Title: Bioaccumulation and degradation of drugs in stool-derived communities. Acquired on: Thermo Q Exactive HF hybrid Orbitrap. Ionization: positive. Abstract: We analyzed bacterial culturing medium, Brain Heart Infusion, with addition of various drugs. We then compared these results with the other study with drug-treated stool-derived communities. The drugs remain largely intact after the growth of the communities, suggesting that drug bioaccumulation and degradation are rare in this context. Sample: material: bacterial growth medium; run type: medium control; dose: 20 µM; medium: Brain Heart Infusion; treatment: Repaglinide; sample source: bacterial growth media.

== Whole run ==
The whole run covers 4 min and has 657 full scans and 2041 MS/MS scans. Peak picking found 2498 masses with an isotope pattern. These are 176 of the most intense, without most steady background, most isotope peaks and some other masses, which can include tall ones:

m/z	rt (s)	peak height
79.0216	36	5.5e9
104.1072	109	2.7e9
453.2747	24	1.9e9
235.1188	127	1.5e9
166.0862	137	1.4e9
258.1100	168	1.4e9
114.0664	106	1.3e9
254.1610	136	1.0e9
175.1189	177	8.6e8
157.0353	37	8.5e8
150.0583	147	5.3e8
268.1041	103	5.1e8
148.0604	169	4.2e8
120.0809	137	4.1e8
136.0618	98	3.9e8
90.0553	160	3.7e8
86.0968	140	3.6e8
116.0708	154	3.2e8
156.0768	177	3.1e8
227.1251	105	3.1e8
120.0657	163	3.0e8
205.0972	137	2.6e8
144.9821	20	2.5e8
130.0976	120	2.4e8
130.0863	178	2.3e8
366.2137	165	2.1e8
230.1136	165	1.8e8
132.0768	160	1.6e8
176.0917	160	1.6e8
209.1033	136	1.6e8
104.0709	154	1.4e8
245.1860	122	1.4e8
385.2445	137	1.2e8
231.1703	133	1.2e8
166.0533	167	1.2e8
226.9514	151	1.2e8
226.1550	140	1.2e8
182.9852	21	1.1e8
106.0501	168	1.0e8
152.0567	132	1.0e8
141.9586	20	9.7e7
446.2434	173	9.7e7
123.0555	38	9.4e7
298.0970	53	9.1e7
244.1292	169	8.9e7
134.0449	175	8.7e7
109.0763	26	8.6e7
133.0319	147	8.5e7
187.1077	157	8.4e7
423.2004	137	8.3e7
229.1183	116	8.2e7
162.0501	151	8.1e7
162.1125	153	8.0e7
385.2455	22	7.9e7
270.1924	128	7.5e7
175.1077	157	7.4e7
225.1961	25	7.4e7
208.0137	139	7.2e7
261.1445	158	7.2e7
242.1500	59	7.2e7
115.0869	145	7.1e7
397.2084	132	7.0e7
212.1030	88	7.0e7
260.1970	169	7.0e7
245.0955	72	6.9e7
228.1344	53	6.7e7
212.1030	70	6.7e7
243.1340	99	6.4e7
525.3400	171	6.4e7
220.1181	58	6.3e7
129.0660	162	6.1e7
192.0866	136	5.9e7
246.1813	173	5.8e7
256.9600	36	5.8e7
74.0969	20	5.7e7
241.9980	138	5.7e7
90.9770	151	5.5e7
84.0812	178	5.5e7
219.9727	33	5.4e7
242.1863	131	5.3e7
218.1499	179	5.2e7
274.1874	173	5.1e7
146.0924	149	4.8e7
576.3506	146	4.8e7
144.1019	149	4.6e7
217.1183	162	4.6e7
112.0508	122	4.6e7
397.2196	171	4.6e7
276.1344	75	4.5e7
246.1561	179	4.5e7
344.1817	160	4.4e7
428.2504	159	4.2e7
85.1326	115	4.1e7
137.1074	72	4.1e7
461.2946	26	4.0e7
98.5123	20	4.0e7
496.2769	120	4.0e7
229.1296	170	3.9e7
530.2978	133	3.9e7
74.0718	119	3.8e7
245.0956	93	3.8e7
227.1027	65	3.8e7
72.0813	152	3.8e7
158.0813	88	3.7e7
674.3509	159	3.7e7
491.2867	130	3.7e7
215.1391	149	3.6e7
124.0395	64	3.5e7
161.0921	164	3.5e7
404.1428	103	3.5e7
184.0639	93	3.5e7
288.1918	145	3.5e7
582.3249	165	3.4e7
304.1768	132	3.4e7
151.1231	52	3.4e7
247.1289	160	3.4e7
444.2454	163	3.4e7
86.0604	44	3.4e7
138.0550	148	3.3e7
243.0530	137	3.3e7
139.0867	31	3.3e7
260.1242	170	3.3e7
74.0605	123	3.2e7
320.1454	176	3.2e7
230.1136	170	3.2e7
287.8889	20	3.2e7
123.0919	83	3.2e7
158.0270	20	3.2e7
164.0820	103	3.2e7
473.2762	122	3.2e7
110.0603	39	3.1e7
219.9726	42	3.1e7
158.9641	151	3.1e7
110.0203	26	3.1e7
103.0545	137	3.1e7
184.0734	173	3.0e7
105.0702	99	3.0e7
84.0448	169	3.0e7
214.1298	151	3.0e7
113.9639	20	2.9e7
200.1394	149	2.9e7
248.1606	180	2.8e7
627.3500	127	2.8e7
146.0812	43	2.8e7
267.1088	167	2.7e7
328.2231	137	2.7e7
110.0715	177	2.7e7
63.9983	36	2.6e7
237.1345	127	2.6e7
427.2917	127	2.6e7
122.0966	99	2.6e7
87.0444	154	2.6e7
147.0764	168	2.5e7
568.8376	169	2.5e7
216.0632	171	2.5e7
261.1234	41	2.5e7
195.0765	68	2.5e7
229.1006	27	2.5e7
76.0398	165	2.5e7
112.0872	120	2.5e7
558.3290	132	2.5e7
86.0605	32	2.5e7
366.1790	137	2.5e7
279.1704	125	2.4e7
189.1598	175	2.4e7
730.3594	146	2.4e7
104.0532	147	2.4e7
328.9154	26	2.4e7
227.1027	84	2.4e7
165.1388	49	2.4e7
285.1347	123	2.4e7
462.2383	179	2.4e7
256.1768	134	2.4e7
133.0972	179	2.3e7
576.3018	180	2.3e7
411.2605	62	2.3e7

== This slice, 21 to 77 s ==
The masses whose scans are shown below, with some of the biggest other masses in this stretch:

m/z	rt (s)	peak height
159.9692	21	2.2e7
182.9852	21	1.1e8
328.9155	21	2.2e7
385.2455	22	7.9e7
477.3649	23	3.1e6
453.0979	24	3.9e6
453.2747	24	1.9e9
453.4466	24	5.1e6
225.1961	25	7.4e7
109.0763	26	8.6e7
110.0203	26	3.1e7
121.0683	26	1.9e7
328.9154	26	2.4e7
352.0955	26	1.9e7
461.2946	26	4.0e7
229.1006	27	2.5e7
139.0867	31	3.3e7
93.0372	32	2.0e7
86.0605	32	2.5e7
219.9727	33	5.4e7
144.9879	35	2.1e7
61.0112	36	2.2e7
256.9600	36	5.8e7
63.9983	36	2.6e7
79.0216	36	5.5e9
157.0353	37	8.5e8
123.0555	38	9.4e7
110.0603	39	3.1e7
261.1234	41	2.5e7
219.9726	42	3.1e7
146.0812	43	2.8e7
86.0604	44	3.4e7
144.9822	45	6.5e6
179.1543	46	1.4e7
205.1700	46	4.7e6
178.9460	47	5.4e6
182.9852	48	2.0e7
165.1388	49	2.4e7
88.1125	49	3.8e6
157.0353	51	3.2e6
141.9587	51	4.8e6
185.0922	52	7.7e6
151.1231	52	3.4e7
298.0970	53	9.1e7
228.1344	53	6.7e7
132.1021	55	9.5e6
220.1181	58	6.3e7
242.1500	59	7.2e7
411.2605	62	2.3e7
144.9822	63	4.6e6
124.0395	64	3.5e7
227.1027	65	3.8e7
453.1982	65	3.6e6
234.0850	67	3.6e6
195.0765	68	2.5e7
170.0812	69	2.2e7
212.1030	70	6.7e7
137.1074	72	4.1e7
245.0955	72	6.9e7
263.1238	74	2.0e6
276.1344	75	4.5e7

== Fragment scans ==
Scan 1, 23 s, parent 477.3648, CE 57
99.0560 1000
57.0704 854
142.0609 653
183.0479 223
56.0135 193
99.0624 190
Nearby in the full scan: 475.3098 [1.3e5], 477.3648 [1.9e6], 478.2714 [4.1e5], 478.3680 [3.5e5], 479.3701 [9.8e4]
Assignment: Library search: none. No confident formula. Fragments with one fitting formula: 99.0560 C4H7N2O+, 57.0704 C4H9+, 56.0135 C2H2NO+.

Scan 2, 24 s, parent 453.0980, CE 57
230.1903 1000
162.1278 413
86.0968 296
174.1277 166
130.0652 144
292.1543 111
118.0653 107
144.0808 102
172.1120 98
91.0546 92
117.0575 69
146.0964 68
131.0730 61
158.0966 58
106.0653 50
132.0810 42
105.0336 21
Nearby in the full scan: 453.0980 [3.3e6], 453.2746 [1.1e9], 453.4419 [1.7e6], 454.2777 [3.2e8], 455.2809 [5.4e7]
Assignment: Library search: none. No confident formula. Fragments with one fitting formula: 174.1277 C12H16N+, 172.1120 C12H14N+, 162.1278 C11H16N+, 158.0966 C11H12N+, 146.0964 C10H12N+, 144.0808 C10H10N+, 130.0652 C9H8N+, 118.0653 C8H8N+, 106.0653 C7H8N+, 91.0546 C7H7+, 86.0968 C5H12N+. Commonly read as 86.0968 (leucine or isoleucine immonium), though other structures fit. The spectrum may be mixed.

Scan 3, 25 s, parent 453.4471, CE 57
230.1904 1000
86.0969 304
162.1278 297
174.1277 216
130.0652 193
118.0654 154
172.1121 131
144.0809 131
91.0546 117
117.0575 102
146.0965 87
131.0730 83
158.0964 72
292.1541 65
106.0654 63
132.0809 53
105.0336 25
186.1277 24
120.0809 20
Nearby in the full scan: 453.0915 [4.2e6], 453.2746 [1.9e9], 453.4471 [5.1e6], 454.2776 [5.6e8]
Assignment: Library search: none. No confident formula. Fragments with one fitting formula: 174.1277 C12H16N+, 172.1121 C12H14N+, 162.1278 C11H16N+, 158.0964 C11H12N+, 146.0965 C10H12N+, 144.0809 C10H10N+, 132.0809 C9H10N+, 130.0652 C9H8N+, 118.0654 C8H8N+, 106.0654 C7H8N+, 91.0546 C7H7+, 86.0969 C5H12N+. Commonly read as 130.0652 (indole methylene), 86.0969 (leucine or isoleucine immonium), though other structures fit. The spectrum may be mixed.

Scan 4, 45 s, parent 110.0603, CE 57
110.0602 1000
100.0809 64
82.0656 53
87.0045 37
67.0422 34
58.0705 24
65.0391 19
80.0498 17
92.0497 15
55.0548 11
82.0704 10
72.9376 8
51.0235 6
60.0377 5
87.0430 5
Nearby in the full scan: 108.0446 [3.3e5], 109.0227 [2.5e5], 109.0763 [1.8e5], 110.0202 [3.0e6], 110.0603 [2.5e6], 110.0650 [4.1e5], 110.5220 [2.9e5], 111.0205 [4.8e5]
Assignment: C6H8NO+; most likely C6H7NO as [M+H]+. No structure assigned. Class: Pyridines and derivatives. The spectrum may be mixed.
Assigned peaks: 51.0235 C4H3+ (loss of C2H5NO); 55.0548 C4H7+ (loss of C2HNO); 65.0391 C5H5+ (loss of CH3NO); 80.0498 C5H6N+ (loss of CH2O); 82.0656 C5H8N+ (loss of CO); 92.0497 C6H6N+ (loss of H2O); 110.0602 C6H8NO+ (precursor)
Candidates for C6H7NO [M+H]+, with the chance of each: 3-Hydroxy-2-methylpyridine, Cc1ncccc1O: 0.15; 6-Methyl-3-hydroxypyridine, Cc1ccc(O)cn1: 0.05; 3-methyl-1H-pyridin-4-one, Cc1c[nH]ccc1=O: 0.03; none of these: 0.77

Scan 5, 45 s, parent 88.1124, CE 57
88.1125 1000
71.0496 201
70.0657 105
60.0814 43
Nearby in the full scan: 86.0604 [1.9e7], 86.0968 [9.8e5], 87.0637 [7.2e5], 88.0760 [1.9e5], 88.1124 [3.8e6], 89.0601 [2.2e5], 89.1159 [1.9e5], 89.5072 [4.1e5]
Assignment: Ion formula C5H14N+; adduct and structure open. A better scan would help confirm this.

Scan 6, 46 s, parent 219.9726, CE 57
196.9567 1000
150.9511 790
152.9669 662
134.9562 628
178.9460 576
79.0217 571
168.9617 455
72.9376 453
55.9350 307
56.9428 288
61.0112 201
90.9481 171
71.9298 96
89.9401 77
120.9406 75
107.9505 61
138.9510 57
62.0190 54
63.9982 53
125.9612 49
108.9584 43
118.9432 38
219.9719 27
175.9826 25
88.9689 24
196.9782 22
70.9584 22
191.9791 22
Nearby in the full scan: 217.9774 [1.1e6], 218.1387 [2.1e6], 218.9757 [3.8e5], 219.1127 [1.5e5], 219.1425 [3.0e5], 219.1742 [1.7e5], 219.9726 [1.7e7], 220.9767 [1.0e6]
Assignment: Likely inorganic or metal-containing ion.

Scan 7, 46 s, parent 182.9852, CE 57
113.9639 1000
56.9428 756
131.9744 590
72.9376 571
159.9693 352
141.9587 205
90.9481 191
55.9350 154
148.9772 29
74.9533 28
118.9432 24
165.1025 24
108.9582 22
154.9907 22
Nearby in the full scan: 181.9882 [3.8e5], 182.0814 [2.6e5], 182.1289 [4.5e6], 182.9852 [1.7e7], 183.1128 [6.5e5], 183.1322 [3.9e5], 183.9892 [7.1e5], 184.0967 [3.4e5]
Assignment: Likely inorganic or metal-containing ion.

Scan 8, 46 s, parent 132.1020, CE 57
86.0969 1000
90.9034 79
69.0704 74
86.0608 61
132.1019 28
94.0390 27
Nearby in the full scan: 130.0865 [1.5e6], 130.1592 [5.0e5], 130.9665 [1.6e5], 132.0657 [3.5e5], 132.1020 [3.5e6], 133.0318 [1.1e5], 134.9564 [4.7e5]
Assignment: C6H14NO2+; most likely C6H13NO2 as [M+H]+. No structure assigned. Class: Carboxylic acids and derivatives.
Assigned peaks: 69.0704 C5H9+ (loss of CH5NO2); 86.0608 C4H8NO+ (loss of C2H6O); 86.0969 C5H12N+ (loss of CH2O2); 132.1019 C6H14NO2+ (precursor)
Candidates for C6H13NO2 [M+H]+, with the chance of each: Leucine, CC(C)CC(N)C(=O)O: 0.27; none of these: 0.73

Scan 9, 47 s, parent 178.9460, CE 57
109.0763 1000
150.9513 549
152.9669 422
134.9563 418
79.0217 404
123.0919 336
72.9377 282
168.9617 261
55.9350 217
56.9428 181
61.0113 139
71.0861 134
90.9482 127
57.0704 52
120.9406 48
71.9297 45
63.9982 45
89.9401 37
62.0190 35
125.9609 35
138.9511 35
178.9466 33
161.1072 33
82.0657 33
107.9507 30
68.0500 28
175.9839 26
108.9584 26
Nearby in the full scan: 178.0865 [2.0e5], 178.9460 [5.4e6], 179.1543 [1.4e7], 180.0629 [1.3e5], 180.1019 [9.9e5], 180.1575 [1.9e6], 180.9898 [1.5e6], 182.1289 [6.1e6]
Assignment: Reads as iron adduct ion (FeC3H7O3S+). The spectrum may be mixed.

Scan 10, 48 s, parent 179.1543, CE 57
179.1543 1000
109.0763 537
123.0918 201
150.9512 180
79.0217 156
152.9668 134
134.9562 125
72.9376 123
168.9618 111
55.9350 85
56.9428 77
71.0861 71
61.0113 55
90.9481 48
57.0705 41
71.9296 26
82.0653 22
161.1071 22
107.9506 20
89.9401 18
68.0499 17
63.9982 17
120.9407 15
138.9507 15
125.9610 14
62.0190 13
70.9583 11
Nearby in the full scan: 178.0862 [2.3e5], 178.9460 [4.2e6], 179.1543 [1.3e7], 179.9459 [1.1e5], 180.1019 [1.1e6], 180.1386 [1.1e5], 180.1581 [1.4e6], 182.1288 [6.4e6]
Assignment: Ion formula probably C11H19N2+.

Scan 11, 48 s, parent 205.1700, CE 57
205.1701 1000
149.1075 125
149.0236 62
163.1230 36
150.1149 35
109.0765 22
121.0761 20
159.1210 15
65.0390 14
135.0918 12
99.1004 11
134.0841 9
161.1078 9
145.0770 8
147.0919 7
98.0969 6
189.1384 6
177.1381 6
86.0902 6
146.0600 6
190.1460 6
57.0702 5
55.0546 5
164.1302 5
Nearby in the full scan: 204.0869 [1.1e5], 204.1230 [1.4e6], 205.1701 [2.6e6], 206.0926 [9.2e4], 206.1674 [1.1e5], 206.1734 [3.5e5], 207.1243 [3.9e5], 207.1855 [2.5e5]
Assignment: C13H21N2+; most likely C13H20N2 as [M+H]+. No structure assigned.
Assigned peaks: 55.0546 C4H7+ (loss of C9H14N2); 57.0702 C4H9+ (loss of C9H12N2); 65.0390 C5H5+ (loss of C8H16N2); 98.0969 C6H12N+ (loss of C7H9N); 109.0765 C6H9N2+ (loss of C7H12); 121.0761 C7H9N2+ (loss of C6H12); 135.0918 C8H11N2+ (loss of C5H10); 147.0919 C9H11N2+ (loss of C4H10); 149.1075 C9H13N2+ (loss of C4H8); 150.1149 C9H14N2+•; 161.1078 C10H13N2+ (loss of C3H8); 163.1230 C10H15N2+ (loss of C3H6); 177.1381 C11H17N2+ (loss of C2H4); 189.1384 C12H17N2+ (loss of CH4); 205.1701 C13H21N2+ (precursor)

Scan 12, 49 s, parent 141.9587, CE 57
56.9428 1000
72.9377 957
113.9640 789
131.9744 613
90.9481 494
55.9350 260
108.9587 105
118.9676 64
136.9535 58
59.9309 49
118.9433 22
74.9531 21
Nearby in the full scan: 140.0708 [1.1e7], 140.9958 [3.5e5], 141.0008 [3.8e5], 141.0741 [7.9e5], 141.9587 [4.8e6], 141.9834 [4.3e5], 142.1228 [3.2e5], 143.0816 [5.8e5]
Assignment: Likely inorganic or metal-containing ion.

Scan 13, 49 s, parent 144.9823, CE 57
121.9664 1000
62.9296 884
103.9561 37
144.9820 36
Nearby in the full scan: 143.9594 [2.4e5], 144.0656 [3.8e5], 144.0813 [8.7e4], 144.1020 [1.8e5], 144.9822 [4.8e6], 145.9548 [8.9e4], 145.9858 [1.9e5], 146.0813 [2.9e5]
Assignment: Likely inorganic or metal-containing ion.

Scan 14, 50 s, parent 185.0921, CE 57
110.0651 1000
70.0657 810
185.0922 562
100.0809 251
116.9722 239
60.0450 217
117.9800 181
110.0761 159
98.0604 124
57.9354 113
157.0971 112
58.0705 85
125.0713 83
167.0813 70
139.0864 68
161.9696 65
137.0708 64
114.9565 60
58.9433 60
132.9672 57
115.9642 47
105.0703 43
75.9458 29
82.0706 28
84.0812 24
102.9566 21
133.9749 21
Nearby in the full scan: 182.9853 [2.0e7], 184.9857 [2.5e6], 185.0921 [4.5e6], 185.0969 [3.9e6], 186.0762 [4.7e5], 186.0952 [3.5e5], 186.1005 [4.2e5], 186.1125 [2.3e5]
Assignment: C8H13N2O3+; most likely C8H12N2O3 as [M+H]+. No structure assigned. Much of the strong signal is not assigned to this ion. The spectrum may be mixed.

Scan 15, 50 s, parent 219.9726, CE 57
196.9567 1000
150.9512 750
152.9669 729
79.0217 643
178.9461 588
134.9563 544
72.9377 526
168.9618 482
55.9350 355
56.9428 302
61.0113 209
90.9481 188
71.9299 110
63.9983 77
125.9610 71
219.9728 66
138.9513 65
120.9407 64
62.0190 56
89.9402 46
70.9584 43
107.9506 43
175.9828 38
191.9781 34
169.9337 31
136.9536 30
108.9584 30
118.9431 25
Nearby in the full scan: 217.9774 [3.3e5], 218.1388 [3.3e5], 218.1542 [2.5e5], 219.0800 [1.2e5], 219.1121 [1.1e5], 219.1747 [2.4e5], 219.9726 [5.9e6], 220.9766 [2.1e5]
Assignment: Likely inorganic or metal-containing ion.

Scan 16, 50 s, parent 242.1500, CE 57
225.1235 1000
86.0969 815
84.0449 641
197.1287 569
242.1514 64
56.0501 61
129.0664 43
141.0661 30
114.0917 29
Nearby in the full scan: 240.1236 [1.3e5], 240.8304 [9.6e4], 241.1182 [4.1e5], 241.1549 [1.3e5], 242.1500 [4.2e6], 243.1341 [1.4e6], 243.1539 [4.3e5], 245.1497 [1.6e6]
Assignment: Tentatively CC(C)CC1NC(=O)C(CCC(N)=O)NC1=O or a related isomer (C11H19N3O3, [M+H]+). Class: Carboxylic acids and derivatives.
Assigned peaks: 56.0501 C3H6N+ (loss of C8H14N2O3); 84.0449 C4H6NO+ (loss of C7H14N2O2); 86.0969 C5H12N+ (loss of C6H8N2O3); 129.0664 C5H9N2O2+ (loss of C6H11NO); 197.1287 C10H17N2O2+ (loss of CH3NO); 225.1235 C11H17N2O3+ (loss of NH3); 242.1514 C11H20N3O3+ (precursor)

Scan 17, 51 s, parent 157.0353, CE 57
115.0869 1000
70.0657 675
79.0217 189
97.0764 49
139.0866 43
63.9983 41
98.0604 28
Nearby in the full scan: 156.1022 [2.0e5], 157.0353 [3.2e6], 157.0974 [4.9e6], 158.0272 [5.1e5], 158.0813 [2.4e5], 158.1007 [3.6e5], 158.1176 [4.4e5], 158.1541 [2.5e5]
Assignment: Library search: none. No confident formula. The spectrum may be mixed.

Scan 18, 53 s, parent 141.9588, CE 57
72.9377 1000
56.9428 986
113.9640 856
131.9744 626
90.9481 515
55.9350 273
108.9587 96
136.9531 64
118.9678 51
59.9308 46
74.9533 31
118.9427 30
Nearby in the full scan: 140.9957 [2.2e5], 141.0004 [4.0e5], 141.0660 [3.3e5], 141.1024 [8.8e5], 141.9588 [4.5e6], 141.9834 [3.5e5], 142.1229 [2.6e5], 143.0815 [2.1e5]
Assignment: Likely inorganic or metal-containing ion.

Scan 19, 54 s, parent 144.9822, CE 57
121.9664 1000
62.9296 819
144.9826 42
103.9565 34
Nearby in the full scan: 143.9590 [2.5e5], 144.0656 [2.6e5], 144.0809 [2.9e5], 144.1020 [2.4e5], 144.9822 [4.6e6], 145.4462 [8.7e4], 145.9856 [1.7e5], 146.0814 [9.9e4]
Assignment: Likely inorganic or metal-containing ion.

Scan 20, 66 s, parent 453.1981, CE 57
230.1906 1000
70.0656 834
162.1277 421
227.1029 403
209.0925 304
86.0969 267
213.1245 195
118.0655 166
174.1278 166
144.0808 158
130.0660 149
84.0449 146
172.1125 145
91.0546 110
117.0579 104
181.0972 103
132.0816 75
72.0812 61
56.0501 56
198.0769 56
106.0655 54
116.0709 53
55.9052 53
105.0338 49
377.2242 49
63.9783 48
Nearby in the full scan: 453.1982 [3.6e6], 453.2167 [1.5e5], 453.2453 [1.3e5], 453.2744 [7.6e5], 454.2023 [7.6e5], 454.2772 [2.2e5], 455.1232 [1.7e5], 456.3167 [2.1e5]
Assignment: Ion formula probably C20H29N4O8+.
Assigned peaks: 56.0501 C3H6N+; 70.0656 C4H8N+; 72.0812 C4H10N+; 84.0449 C4H6NO+; 86.0969 C5H12N+; 91.0546 C7H7+; 105.0338 C7H5O+; 106.0655 C7H8N+; 116.0709 C5H10NO2+; 117.0579 C8H7N+•; 118.0655 C8H8N+; 130.0660 C9H8N+; 132.0816 C9H10N+; 144.0808 C10H10N+; 162.1277 C11H16N+; 172.1125 C12H14N+; 174.1278 C12H16N+; 181.0972 C9H13N2O2+; 198.0769 C9H12NO4+; 209.0925 C10H13N2O3+; 213.1245 C10H17N2O3+; 227.1029 C10H15N2O4+; 230.1906 C16H24N+

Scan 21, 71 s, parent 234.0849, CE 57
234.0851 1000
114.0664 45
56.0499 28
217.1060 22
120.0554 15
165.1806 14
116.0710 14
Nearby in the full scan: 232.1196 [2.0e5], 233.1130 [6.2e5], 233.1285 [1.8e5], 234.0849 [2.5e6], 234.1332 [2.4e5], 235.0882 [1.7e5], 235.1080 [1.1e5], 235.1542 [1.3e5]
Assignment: Ion formula probably C9H13N3NaO3+. This ion alone may not settle the call.
Assigned peaks: 56.0499 C3H6N+ (loss of C6H7N2NaO3); 114.0664 C4H8N3O+ (loss of C5H5NaO2); 120.0554 C6H6N3+ (loss of C3H7NaO3); 234.0851 C9H13N3NaO3+ (precursor)

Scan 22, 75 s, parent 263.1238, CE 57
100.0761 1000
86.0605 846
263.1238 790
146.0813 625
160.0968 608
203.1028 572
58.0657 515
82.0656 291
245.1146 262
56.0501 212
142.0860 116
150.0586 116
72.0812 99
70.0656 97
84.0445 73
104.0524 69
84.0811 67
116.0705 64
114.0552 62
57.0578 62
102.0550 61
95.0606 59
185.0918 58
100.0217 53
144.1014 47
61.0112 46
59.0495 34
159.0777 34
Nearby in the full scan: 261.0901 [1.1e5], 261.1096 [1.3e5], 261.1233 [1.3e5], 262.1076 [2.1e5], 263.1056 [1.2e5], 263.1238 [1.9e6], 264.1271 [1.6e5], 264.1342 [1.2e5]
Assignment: C10H19N2O6+; most likely C10H18N2O6 as [M+H]+. No structure assigned. Class: Carboxylic acids and derivatives.
Assigned peaks: 56.0501 C3H6N+; 58.0657 C3H8N+; 70.0656 C4H8N+ (loss of C6H11NO6); 72.0812 C4H10N+ (loss of C6H9NO6); 82.0656 C5H8N+ (loss of C5H11NO6); 84.0445 C4H6NO+ (loss of C6H13NO5); 84.0811 C5H10N+ (loss of C5H9NO6); 86.0605 C4H8NO+ (loss of C6H11NO5); 95.0606 C5H7N2+ (loss of C5H12O6); 100.0761 C5H10NO+ (loss of C5H9NO5); 102.0550 C4H8NO2+ (loss of C6H11NO4); 114.0552 C5H8NO2+ (loss of C5H11NO4); 116.0705 C5H10NO2+ (loss of C5H9NO4); 142.0860 C7H12NO2+ (loss of C3H7NO4); 144.1014 C7H14NO2+ (loss of C3H5NO4); 146.0813 C6H12NO3+ (loss of C4H7NO3); 160.0968 C7H14NO3+ (loss of C3H5NO3); 185.0918 C8H13N2O3+ (loss of C2H6O3); 203.1028 C8H15N2O4+ (loss of C2H4O2); 245.1146 C10H17N2O5+ (loss of H2O); 263.1238 C10H19N2O6+ (precursor)

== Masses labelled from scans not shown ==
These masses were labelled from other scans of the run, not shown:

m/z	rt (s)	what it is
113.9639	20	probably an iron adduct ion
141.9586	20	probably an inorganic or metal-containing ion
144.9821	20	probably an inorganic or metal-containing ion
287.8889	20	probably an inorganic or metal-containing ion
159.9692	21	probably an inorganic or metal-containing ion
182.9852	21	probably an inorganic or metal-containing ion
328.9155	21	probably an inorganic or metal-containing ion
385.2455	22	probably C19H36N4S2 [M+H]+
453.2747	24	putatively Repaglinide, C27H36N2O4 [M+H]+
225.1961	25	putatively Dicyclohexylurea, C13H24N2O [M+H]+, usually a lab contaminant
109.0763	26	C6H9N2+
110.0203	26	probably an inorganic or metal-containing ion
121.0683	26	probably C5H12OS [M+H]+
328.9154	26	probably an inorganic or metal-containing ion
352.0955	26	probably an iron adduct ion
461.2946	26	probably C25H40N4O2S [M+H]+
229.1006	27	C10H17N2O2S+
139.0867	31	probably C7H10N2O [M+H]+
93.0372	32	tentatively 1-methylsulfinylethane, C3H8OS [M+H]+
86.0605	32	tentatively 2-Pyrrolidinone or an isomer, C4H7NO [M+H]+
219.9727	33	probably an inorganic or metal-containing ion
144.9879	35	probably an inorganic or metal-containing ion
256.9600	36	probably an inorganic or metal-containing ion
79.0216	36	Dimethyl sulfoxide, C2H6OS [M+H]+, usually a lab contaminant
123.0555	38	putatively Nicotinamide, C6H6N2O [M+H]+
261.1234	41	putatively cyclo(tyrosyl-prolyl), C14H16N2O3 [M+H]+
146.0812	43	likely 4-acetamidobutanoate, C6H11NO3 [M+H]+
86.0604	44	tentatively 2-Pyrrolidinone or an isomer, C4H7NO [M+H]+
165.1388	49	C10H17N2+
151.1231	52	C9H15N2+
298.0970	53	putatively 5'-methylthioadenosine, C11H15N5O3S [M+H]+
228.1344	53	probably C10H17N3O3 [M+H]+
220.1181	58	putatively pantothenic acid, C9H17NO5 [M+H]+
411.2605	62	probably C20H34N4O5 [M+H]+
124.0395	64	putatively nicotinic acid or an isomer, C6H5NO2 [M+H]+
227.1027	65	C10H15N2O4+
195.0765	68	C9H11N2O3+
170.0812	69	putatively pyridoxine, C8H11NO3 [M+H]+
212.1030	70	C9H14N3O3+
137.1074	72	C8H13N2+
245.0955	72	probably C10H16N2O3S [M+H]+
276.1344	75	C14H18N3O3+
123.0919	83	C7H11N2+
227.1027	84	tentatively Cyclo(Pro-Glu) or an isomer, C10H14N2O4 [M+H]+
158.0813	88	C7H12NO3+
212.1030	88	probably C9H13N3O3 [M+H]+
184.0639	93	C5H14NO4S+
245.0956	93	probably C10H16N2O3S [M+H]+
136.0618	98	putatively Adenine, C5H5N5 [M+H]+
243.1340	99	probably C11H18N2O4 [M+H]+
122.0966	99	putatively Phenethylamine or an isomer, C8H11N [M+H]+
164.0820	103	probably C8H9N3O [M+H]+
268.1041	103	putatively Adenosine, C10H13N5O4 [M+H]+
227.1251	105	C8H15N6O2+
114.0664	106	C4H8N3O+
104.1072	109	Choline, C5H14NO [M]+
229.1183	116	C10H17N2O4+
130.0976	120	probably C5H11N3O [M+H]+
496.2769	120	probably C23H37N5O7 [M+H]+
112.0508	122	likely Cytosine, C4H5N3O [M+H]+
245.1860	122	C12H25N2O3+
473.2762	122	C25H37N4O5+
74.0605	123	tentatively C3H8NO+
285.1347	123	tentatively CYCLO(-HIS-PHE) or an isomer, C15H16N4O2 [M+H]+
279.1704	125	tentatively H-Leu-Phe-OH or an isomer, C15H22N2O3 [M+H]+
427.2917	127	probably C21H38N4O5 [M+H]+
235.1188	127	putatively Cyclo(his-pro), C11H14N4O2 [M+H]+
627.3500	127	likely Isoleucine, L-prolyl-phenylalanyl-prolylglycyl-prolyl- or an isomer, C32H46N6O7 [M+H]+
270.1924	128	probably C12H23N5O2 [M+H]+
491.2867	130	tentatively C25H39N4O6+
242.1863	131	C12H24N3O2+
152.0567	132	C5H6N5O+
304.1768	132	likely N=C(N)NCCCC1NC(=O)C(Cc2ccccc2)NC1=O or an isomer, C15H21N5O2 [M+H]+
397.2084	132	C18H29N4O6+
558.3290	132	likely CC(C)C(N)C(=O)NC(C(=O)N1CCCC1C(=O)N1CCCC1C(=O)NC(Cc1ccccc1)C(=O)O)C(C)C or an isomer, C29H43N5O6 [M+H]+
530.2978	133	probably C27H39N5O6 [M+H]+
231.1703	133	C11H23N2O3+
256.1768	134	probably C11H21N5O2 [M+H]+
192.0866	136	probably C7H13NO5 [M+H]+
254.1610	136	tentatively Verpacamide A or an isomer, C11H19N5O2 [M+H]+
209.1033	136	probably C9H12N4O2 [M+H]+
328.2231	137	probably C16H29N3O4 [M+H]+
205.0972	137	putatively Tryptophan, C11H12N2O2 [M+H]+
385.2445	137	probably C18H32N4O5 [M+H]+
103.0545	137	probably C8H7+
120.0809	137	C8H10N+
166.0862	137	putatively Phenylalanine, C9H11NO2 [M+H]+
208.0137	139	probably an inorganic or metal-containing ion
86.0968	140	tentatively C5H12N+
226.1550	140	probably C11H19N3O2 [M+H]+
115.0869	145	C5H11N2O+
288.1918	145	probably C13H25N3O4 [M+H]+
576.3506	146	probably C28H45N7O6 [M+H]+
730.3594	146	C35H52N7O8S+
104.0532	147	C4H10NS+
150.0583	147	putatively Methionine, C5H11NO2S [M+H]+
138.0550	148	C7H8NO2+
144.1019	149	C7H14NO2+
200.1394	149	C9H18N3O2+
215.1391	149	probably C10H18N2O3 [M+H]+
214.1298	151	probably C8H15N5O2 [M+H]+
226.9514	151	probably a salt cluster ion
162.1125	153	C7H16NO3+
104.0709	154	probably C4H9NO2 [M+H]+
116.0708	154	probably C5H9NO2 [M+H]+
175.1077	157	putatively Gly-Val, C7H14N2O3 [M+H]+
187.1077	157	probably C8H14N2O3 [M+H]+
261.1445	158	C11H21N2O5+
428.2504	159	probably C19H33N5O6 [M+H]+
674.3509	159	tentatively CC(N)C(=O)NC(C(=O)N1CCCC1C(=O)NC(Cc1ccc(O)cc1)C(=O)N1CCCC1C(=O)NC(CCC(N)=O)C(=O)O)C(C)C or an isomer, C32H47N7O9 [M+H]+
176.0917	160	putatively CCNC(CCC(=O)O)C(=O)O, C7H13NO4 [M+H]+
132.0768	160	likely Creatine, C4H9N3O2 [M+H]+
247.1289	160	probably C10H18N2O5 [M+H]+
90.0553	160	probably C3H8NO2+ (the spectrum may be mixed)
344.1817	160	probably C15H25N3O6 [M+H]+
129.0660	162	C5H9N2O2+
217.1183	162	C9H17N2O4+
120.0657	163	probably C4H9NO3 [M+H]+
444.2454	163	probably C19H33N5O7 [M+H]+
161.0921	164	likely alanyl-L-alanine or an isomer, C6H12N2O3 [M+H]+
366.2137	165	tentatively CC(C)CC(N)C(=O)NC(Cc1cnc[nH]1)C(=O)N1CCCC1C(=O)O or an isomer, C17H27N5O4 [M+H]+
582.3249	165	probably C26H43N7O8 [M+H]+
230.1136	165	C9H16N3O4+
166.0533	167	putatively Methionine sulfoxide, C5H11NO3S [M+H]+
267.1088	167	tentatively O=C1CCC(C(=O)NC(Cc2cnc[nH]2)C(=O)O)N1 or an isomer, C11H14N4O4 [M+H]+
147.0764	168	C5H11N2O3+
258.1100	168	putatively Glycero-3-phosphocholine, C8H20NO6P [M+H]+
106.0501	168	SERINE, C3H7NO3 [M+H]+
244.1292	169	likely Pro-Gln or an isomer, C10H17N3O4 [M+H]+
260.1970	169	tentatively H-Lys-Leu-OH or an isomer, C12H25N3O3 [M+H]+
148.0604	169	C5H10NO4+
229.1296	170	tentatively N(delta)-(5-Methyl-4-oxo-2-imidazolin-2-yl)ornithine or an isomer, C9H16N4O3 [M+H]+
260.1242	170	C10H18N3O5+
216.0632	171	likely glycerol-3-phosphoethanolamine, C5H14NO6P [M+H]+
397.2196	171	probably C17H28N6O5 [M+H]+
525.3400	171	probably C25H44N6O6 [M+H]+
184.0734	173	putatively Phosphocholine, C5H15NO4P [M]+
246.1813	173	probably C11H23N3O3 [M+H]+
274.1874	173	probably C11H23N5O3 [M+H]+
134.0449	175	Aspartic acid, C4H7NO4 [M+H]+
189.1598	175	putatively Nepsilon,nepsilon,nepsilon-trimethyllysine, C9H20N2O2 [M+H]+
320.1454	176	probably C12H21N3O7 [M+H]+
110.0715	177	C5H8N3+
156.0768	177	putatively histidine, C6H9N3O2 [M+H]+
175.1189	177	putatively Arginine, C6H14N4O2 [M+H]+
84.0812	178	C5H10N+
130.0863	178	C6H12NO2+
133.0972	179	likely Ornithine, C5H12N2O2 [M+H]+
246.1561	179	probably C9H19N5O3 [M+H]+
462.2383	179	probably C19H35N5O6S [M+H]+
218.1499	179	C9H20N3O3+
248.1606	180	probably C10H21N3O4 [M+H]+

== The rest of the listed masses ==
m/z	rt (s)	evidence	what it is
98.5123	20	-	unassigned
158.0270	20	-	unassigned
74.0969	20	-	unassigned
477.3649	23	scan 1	unassigned
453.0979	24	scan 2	unassigned
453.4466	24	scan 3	unassigned
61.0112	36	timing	probably [M+H-H2O]+ of the molecule that gives 79.0216 (Dimethyl sulfoxide), usually a lab contaminant
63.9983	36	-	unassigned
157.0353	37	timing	probably [2M+H]+ of the molecule that gives 79.0216 (Dimethyl sulfoxide), usually a lab contaminant
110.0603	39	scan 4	probably C6H7NO [M+H]+ (the spectrum may be mixed)
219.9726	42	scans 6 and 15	probably an inorganic or metal-containing ion
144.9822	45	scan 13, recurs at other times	probably an inorganic or metal-containing ion (perhaps background, or a peak's tail)
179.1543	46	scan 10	tentatively C11H19N2+
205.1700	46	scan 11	probably C13H20N2 [M+H]+
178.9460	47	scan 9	probably an iron adduct ion
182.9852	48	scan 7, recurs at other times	probably an inorganic or metal-containing ion (perhaps background, or a peak's tail)
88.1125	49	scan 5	probably C5H14N+
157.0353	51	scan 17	unassigned
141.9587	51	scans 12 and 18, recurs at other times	probably an inorganic or metal-containing ion (perhaps background, or a peak's tail)
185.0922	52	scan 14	probably C8H12N2O3 [M+H]+ (the spectrum may be mixed)
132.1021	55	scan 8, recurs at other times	probably C6H13NO2 [M+H]+ (perhaps background, or a peak's tail)
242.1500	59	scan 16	tentatively CC(C)CC1NC(=O)C(CCC(N)=O)NC1=O or an isomer, C11H19N3O3 [M+H]+
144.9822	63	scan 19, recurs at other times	probably an inorganic or metal-containing ion (perhaps background, or a peak's tail)
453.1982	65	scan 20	tentatively C20H29N4O8+
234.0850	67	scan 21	tentatively C9H13N3NaO3+
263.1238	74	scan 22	probably C10H18N2O6 [M+H]+
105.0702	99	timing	probably [M+H-NH3]+ of the molecule that gives 122.0966 (putatively Phenethylamine or an isomer)
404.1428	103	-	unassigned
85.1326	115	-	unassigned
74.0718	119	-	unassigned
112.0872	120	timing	probably [M+H-H2O]+ of the molecule that gives 130.0976 (C5H11N3O)
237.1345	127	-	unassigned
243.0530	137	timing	probably [M+K]+ of the molecule that gives 205.0972 (putatively Tryptophan)
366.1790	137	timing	probably [M+K]+ of the molecule that gives 328.2231 (C16H29N3O4)
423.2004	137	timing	probably [M+K]+ of the molecule that gives 385.2445 (C18H32N4O5)
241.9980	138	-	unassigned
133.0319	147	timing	probably [M+H-NH3]+ of the molecule that gives 150.0583 (putatively Methionine)
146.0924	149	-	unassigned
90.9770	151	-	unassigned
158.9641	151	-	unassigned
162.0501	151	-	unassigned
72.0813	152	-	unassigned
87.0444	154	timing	probably [M+H-NH3]+ of the molecule that gives 104.0709 (C4H9NO2)
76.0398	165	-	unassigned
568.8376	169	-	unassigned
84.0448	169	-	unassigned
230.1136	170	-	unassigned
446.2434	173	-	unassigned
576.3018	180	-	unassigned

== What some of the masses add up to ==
- At 36 s, 3 masses probably come from one molecule, Dimethyl sulfoxide (C2H6OS), usually a lab contaminant: 79.0216 [M+H]+, 61.0112 [M+H-H2O]+ and 157.0353 [2M+H]+.
- At 99 s, 2 masses probably come from one molecule, putatively Phenethylamine or an isomer (C8H11N): 122.0966 [M+H]+ and 105.0702 [M+H-NH3]+.
- At 120 s, 2 masses probably come from one molecule, C5H11N3O: 130.0976 [M+H]+ and 112.0872 [M+H-H2O]+.
- At 137 s, 2 masses probably come from one molecule, C16H29N3O4: 328.2231 [M+H]+ and 366.1790 [M+K]+.
- At 137 s, 2 masses probably come from one molecule, putatively Tryptophan (C11H12N2O2): 205.0972 [M+H]+ and 243.0530 [M+K]+.
- At 137 s, 2 masses probably come from one molecule, C18H32N4O5: 385.2445 [M+H]+ and 423.2004 [M+K]+.
- At 147 s, 2 masses probably come from one molecule, putatively Methionine (C5H11NO2S): 150.0583 [M+H]+ and 133.0319 [M+H-NH3]+.
- At 154 s, 2 masses probably come from one molecule, C4H9NO2: 104.0709 [M+H]+ and 87.0444 [M+H-NH3]+.